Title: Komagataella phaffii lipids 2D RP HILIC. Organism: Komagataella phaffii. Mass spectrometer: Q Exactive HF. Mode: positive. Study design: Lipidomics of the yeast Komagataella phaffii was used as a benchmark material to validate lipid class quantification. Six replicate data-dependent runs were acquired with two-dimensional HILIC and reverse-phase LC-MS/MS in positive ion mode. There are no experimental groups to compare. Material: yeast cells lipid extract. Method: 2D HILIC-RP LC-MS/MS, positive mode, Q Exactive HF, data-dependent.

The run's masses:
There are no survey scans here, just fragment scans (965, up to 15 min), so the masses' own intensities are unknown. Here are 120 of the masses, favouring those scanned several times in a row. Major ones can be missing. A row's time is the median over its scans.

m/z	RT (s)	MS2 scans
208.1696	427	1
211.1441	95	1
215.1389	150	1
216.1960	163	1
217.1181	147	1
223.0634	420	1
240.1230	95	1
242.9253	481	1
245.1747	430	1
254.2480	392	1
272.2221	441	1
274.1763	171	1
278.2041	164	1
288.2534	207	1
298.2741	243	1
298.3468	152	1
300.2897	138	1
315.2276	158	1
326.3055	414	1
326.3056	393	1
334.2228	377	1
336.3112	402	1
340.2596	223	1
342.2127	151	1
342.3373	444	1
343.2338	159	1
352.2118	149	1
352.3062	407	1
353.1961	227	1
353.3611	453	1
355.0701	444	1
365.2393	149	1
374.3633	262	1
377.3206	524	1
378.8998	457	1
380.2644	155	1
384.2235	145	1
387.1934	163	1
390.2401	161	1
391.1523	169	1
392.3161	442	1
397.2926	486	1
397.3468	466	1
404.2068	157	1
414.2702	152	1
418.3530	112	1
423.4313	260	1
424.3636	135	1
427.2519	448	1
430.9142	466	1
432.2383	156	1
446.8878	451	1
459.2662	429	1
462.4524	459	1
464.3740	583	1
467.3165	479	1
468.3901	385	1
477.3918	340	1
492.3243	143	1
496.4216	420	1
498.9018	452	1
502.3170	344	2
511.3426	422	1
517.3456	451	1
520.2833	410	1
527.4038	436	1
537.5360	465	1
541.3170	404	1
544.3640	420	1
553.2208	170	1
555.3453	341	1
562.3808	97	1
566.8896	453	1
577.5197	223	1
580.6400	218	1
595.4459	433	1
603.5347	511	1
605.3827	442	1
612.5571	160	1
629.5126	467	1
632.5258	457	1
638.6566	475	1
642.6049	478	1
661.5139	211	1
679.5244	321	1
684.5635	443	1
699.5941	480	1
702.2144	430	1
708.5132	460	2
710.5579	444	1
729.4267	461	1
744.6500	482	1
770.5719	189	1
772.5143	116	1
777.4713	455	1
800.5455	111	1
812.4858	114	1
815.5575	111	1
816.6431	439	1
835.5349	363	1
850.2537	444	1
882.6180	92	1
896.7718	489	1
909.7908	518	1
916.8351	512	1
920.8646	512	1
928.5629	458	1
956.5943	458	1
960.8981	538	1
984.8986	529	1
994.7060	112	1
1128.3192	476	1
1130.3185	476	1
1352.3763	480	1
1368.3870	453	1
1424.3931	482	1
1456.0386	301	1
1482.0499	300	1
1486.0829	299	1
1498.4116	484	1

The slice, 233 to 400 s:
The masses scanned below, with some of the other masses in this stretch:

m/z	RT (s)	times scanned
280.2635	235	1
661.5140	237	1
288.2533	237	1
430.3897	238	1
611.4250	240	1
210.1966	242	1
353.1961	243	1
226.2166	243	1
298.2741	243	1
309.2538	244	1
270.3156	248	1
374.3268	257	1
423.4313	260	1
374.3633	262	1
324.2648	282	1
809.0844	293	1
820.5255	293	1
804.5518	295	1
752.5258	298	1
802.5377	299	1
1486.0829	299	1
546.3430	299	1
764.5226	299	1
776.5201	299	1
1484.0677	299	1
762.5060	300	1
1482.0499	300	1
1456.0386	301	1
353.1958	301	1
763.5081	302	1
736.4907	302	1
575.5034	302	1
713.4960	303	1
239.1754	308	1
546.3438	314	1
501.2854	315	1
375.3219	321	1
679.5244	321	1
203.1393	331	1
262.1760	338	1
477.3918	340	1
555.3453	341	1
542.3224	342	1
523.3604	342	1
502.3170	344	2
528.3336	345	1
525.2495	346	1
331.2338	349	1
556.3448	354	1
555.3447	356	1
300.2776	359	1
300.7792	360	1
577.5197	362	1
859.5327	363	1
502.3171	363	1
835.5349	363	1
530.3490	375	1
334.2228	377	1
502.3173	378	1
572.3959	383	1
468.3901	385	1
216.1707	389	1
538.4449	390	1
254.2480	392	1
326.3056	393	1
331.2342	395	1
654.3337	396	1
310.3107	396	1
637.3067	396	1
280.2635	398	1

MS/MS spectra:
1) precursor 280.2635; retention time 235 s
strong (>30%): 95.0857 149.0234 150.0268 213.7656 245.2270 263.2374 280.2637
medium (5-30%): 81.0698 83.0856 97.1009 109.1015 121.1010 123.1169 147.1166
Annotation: The ion is C18H34NO+.

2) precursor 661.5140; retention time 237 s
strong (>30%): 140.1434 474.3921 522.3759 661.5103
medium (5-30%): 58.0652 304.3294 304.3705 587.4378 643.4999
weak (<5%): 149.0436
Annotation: Low-mass fragments fit 140.1434 C9H18N+, 58.0652 C3H8N+. Formula candidates: C37H70N2NaO6+ 0.11.

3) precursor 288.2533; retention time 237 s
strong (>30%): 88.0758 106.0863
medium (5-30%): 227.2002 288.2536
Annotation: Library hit: Lauryl diethanolamide; C16H33NO3; [M+H]+; CCCCCCCCCCCC(=O)N(CCO)CCO. Chain, branch and double-bond positions are not determined. Class: Lipids and lipid-like molecules / Fatty Acyls.
Peak formulas, by exact mass:
  m/z 88.0758 C4H10NO+
  m/z 106.0863 C4H12NO2+
  m/z 227.2002 C14H27O2+ loss of C2H7NO
  m/z 288.2536 C16H34NO3+ precursor

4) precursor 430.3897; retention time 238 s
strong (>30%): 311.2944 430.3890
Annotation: The ion is C25H52NO4+. (p = 0.98).
Peak formulas, by exact mass:
  m/z 311.2944 C20H39O2+
  m/z 430.3890 C25H52NO4+ precursor

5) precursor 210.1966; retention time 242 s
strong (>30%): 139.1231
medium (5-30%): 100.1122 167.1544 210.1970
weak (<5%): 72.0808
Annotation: The ion is C12H24N3+. (p = 0.98).
Peak formulas, by exact mass:
  m/z 72.0808 C4H10N+
  m/z 100.1122 C6H14N+
  m/z 139.1231 C8H15N2+ loss of C4H9N
  m/z 167.1544 C10H19N2+ loss of C2H5N
  m/z 210.1970 C12H24N3+ precursor

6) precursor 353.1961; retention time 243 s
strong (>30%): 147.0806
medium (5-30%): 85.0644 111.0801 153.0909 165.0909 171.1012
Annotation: C19H29O6+; most likely C19H28O6 as [M+H]+. No structure assigned. (p = 0.90).
Peak formulas, by exact mass:
  m/z 85.0644 C5H9O+
  m/z 111.0801 C7H11O+
  m/z 147.0806 C10H11O+
  m/z 153.0909 C9H13O2+
  m/z 165.0909 C10H13O2+
  m/z 171.1012 C9H15O3+

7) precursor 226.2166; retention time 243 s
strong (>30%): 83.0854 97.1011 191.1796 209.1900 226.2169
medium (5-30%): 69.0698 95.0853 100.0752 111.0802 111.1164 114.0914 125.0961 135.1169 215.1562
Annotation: A weak lead: FA 14:1 amide, C14H27NO, [M+H]+. (p = 0.53).
Peak formulas, by exact mass:
  m/z 69.0698 C5H9+
  m/z 83.0854 C6H11+
  m/z 95.0853 C7H11+
  m/z 97.1011 C7H13+
  m/z 100.0752 C5H10NO+
  m/z 111.0802 C7H11O+
  m/z 111.1164 C8H15+
  m/z 114.0914 C6H12NO+
  m/z 125.0961 C8H13O+
  m/z 191.1796 C14H23+ loss of H2O + NH3
  m/z 209.1900 C14H25O+ loss of NH3
  m/z 226.2169 C14H28NO+ precursor

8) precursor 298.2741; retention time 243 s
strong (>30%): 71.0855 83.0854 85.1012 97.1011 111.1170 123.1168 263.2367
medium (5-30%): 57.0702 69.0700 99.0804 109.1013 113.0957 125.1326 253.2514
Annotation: The ion is C18H36NO2+. (p = 0.99).
Peak formulas, by exact mass:
  m/z 57.0702 C4H9+
  m/z 69.0700 C5H9+
  m/z 71.0855 C5H11+
  m/z 83.0854 C6H11+
  m/z 85.1012 C6H13+
  m/z 97.1011 C7H13+
  m/z 99.0804 C6H11O+
  m/z 109.1013 C8H13+
  m/z 111.1170 C8H15+
  m/z 113.0957 C7H13O+
  m/z 123.1168 C9H15+
  m/z 125.1326 C9H17+
  m/z 263.2367 C18H31O+ loss of H2O + NH3

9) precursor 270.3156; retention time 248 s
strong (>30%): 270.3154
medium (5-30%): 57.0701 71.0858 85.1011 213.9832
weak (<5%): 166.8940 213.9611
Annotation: The ion is C18H40N+. (p = 1.00). Class: Organonitrogen compounds.
Peak formulas, by exact mass:
  m/z 57.0701 C4H9+
  m/z 71.0858 C5H11+
  m/z 85.1011 C6H13+
  m/z 270.3154 C18H40N+ precursor

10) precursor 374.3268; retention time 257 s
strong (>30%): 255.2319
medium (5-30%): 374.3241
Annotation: The ion is C21H44NO4+. (p = 0.94).
Peak formulas, by exact mass:
  m/z 255.2319 C16H31O2+
  m/z 374.3241 C21H44NO4+ precursor

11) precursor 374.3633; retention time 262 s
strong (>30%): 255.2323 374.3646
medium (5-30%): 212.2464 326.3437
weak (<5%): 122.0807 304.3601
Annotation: Tentative composition C22H48NO3+.

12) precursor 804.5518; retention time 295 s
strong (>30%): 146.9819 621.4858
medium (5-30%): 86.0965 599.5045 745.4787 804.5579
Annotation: C44H80NNaO8P+; most likely C44H80NO8P as [M+Na]+. No structure assigned. (p = 0.93). Class: Glycerophospholipids.
Peak formulas, by exact mass:
  m/z 86.0965 C5H12N+
  m/z 146.9819 C2H5NaO4P+
  m/z 599.5045 C39H67O4+
  m/z 745.4787 C41H71NaO8P+ loss of C3H9N
  m/z 804.5579 C44H80NNaO8P+ precursor

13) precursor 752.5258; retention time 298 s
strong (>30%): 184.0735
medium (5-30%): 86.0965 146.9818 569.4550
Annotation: Lipid PC 34:5 (C42H74NO8P, [M+H]+); chains and positions are not fixed. (p = 0.97).
Peak formulas, by exact mass:
  m/z 86.0965 C5H12N+
  m/z 184.0735 C5H15NO4P+

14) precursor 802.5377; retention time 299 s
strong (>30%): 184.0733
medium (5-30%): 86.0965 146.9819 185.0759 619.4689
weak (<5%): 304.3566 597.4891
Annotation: Tentative composition C44H78NNaO8P+. (p = 0.87). Class: Glycerophospholipids.
Peak formulas, by exact mass:
  m/z 86.0965 C5H12N+
  m/z 146.9819 C2H5NaO4P+
  m/z 597.4891 C39H65O4+

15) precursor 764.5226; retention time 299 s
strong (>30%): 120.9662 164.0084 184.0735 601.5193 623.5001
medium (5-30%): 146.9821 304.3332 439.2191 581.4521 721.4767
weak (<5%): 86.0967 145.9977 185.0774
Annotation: The ion is C41H76NNaO8P+. (p = 0.98). Class: Glycerophospholipids.
Peak formulas, by exact mass:
  m/z 86.0967 C5H12N+
  m/z 145.9977 C2H6NNaO3P+
  m/z 146.9821 C2H5NaO4P+
  m/z 164.0084 C2H8NNaO4P+
  m/z 623.5001 C39H68NaO4+
  m/z 721.4767 C39H71NaO8P+ loss of C2H5N

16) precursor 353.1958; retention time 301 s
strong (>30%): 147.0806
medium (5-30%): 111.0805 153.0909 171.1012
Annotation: C19H29O6+; most likely C19H28O6 as [M+H]+. No structure assigned. (p = 0.90).
Peak formulas, by exact mass:
  m/z 111.0805 C7H11O+
  m/z 147.0806 C10H11O+
  m/z 153.0909 C9H13O2+
  m/z 171.1012 C9H15O3+

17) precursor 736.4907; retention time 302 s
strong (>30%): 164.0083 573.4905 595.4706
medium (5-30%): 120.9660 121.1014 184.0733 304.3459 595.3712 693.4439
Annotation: The ion is C39H72NNaO8P+. (p = 0.99). Class: Glycerophospholipids.
Peak formulas, by exact mass:
  m/z 121.1014 C9H13+
  m/z 164.0083 C2H8NNaO4P+
  m/z 573.4905 C37H65O4+
  m/z 595.3712 C31H57NaO7P+
  m/z 693.4439 C37H67NaO8P+ loss of C2H5N

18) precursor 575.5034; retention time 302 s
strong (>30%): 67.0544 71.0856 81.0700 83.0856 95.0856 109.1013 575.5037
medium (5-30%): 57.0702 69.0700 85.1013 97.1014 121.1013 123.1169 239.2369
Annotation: The ion is C37H67O4+. (p = 0.99).
Peak formulas, by exact mass:
  m/z 57.0702 C4H9+
  m/z 67.0544 C5H7+
  m/z 69.0700 C5H9+
  m/z 71.0856 C5H11+
  m/z 81.0700 C6H9+
  m/z 83.0856 C6H11+
  m/z 85.1013 C6H13+
  m/z 95.0856 C7H11+
  m/z 97.1014 C7H13+
  m/z 109.1013 C8H13+
  m/z 121.1013 C9H13+
  m/z 123.1169 C9H15+
  m/z 239.2369 C16H31O+
  m/z 575.5037 C37H67O4+ precursor

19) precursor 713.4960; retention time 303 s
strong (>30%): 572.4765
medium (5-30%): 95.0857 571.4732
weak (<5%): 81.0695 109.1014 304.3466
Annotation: Losses from the precursor: C2H8NO4P to 572.4765. Low-mass fragments fit 95.0857 C7H11+. Formula candidates: C38H69N2O10+ 0.11.

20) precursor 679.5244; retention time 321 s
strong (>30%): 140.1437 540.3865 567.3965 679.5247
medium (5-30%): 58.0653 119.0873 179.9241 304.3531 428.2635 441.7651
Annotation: Low-mass fragments fit 140.1437 C9H18N+, 58.0653 C3H8N+.

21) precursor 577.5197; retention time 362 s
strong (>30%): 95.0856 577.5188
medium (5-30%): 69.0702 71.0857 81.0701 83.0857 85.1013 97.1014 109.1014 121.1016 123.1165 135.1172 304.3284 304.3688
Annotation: The ion is C37H69O4+. (p = 1.00). Class: Glycerolipids.
Peak formulas, by exact mass:
  m/z 69.0702 C5H9+
  m/z 71.0857 C5H11+
  m/z 81.0701 C6H9+
  m/z 83.0857 C6H11+
  m/z 85.1013 C6H13+
  m/z 95.0856 C7H11+
  m/z 97.1014 C7H13+
  m/z 109.1014 C8H13+
  m/z 121.1016 C9H13+
  m/z 123.1165 C9H15+
  m/z 135.1172 C10H15+
  m/z 577.5188 C37H69O4+ precursor

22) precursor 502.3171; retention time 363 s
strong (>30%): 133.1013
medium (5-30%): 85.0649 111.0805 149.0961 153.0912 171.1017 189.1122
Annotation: C29H40O6, [M+NH4]+: CCCc1ccc(C2OC(C(O)CO)C3OC(c4ccc(CCC)cc4)OC(CCC)C3O2)cc1 or an isomer (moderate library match). (Benzenoids > Benzene and substituted derivatives).
Peak formulas, by exact mass:
  m/z 85.0649 C5H9O+
  m/z 133.1013 C10H13+
  m/z 149.0961 C10H13O+
  m/z 153.0912 C9H13O2+
  m/z 171.1017 C9H15O3+
  m/z 189.1122 C9H17O4+

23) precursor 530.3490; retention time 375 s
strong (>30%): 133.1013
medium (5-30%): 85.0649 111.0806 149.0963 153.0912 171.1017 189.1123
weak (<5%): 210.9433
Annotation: C31H48NO6+; most likely C31H44O6 as [M+NH4]+. No structure assigned. (p = 0.88). Class: Benzene and substituted derivatives.
Peak formulas, by exact mass:
  m/z 85.0649 C5H9O+
  m/z 111.0806 C7H11O+
  m/z 133.1013 C10H13+
  m/z 149.0963 C10H13O+
  m/z 153.0912 C9H13O2+
  m/z 171.1017 C9H15O3+
  m/z 189.1123 C9H17O4+

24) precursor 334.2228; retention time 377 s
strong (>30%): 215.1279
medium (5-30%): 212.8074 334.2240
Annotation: Tentative composition C16H32NO6+. (p = 0.63).
Peak formulas, by exact mass:
  m/z 215.1279 C11H19O4+
  m/z 334.2240 C16H32NO6+ precursor

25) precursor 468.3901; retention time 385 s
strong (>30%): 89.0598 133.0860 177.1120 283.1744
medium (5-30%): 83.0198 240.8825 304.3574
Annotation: C24H54NO7+; most likely C24H50O7 as [M+NH4]+. No structure assigned. (p = 0.89). Class: Organooxygen compounds.
Peak formulas, by exact mass:
  m/z 283.1744 C12H27O7+
Ranked candidates for C24H50O7 [M+NH4]+:
  Hexaethylene glycol monododecyl ether, CCCCCCCCCCCCOCCOCCOCCOCCOCCOCCO: 0.15
  CCCCCCCCCCC(C)OCCOCCOCCOCCOCCOCCO (in silico): 0.05
  CCCCCCCC(CCCC)OCCOCCOCCOCCOCCOCCO: 0.04
  something else: 0.76

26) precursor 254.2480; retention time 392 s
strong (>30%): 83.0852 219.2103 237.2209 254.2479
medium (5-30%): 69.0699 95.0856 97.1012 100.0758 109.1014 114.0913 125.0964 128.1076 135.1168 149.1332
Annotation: C16H32NO+; most likely C16H31NO as [M+H]+. No structure assigned. (p = 0.73). Class: Fatty Acyls.
Peak formulas, by exact mass:
  m/z 69.0699 C5H9+
  m/z 83.0852 C6H11+
  m/z 95.0856 C7H11+
  m/z 97.1012 C7H13+
  m/z 100.0758 C5H10NO+
  m/z 109.1014 C8H13+
  m/z 114.0913 C6H12NO+
  m/z 125.0964 C8H13O+
  m/z 128.1076 C7H14NO+
  m/z 135.1168 C10H15+
  m/z 219.2103 C16H27+ loss of H2O + NH3
  m/z 237.2209 C16H29O+ loss of NH3
  m/z 254.2479 C16H32NO+ precursor

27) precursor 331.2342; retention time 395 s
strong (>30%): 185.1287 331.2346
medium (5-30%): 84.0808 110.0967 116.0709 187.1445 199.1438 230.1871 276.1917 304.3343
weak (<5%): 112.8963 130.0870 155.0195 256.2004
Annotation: Tentative composition C15H31N4O4+. (p = 0.59).
Peak formulas, by exact mass:
  m/z 84.0808 C5H10N+
  m/z 110.0967 C7H12N+
  m/z 116.0709 C5H10NO2+
  m/z 130.0870 C6H12NO2+
  m/z 185.1287 C9H17N2O2+
  m/z 187.1445 C9H19N2O2+
  m/z 199.1438 C10H19N2O2+
  m/z 230.1871 C11H24N3O2+
  m/z 276.1917 C12H26N3O4+ loss of C3H5N
  m/z 331.2346 C15H31N4O4+ precursor

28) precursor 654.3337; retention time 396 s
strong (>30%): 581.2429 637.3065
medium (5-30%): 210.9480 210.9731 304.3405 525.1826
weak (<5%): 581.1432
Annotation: Tentative composition C33H54NO8P2+. (p = 0.58).
Peak formulas, by exact mass:
  m/z 525.1826 C25H35O8P2+
  m/z 581.2429 C29H43O8P2+ loss of C4H11N
  m/z 637.3065 C33H51O8P2+ loss of NH3
Ranked candidates for C33H50O8P2 [M+NH4]+:
  CC(C)(C)c1ccc(OP2(=O)OCC3(CO2)COP(=O)(Oc2ccc(C(C)(C)C)cc2C(C)(C)C)OC3)c(C(C)(C)C)c1: 0.33
  something else: 0.67

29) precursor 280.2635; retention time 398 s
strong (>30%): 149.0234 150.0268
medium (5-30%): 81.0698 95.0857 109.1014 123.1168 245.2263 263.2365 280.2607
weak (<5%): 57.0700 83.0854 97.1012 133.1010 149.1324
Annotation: Tentative composition C18H34NO+. Some main peaks are unassigned, so the spectrum may be mixed.

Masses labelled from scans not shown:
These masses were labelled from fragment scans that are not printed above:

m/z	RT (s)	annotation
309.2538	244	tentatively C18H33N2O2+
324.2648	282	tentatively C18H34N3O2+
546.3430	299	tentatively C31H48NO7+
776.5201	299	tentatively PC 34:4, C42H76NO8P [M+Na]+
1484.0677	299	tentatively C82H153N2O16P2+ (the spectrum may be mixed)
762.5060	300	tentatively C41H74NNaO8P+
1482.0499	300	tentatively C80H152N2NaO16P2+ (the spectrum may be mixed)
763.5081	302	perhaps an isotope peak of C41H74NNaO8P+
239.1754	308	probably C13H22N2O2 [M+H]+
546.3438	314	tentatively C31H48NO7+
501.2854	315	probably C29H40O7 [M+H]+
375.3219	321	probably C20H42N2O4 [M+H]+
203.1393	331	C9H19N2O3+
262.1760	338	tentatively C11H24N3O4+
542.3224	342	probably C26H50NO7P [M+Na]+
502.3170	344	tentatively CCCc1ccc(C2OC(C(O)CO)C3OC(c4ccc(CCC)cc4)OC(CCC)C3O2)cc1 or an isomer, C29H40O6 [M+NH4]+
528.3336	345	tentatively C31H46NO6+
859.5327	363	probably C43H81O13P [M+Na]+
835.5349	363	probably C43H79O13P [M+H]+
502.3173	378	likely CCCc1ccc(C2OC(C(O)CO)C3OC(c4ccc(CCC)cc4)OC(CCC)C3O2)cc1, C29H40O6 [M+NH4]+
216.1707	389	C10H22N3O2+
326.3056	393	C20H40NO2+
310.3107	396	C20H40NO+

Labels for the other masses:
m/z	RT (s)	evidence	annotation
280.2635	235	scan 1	probably C18H34NO+
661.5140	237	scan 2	no label
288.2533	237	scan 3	putatively Lauryl diethanolamide or an isomer, C16H33NO3 [M+H]+, usually a lab contaminant
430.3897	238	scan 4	C25H52NO4+
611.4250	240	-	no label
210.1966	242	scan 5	C12H24N3+
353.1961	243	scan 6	probably C19H28O6 [M+H]+
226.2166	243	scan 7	tentatively FA 14:1 amide, C14H27NO [M+H]+
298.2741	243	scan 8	C18H36NO2+
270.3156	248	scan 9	C18H40N+
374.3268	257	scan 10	C21H44NO4+
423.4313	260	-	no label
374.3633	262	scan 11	tentatively C22H48NO3+
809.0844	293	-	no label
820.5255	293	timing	probably [M+K]+ of the molecule that gives 804.5518 (C44H80NO8P)
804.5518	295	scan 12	probably C44H80NO8P [M+Na]+
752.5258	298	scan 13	PC 34:5, C42H74NO8P [M+H]+
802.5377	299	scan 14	tentatively C44H78NNaO8P+
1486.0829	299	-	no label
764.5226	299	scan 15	C41H76NNaO8P+
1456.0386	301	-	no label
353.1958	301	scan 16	probably C19H28O6 [M+H]+
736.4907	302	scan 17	C39H72NNaO8P+
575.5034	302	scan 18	C37H67O4+
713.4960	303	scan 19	no label
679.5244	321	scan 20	no label
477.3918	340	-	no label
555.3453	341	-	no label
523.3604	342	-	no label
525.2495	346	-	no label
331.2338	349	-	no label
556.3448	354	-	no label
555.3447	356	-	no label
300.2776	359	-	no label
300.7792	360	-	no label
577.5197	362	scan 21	C37H69O4+
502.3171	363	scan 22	tentatively CCCc1ccc(C2OC(C(O)CO)C3OC(c4ccc(CCC)cc4)OC(CCC)C3O2)cc1 or an isomer, C29H40O6 [M+NH4]+
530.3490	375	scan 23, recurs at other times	probably C31H44O6 [M+NH4]+ (perhaps background, or a peak's tail)
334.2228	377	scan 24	tentatively C16H32NO6+
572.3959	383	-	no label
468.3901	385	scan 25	probably C24H50O7 [M+NH4]+
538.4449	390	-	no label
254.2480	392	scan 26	probably C16H31NO [M+H]+
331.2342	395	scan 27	tentatively C15H31N4O4+
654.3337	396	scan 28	tentatively C33H54NO8P2+
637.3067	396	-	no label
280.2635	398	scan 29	tentatively C18H34NO+ (the spectrum may be mixed)

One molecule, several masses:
- At 295 s, 2 masses probably come from one molecule, C44H80NO8P: 804.5518 [M+Na]+ and 820.5255 [M+K]+.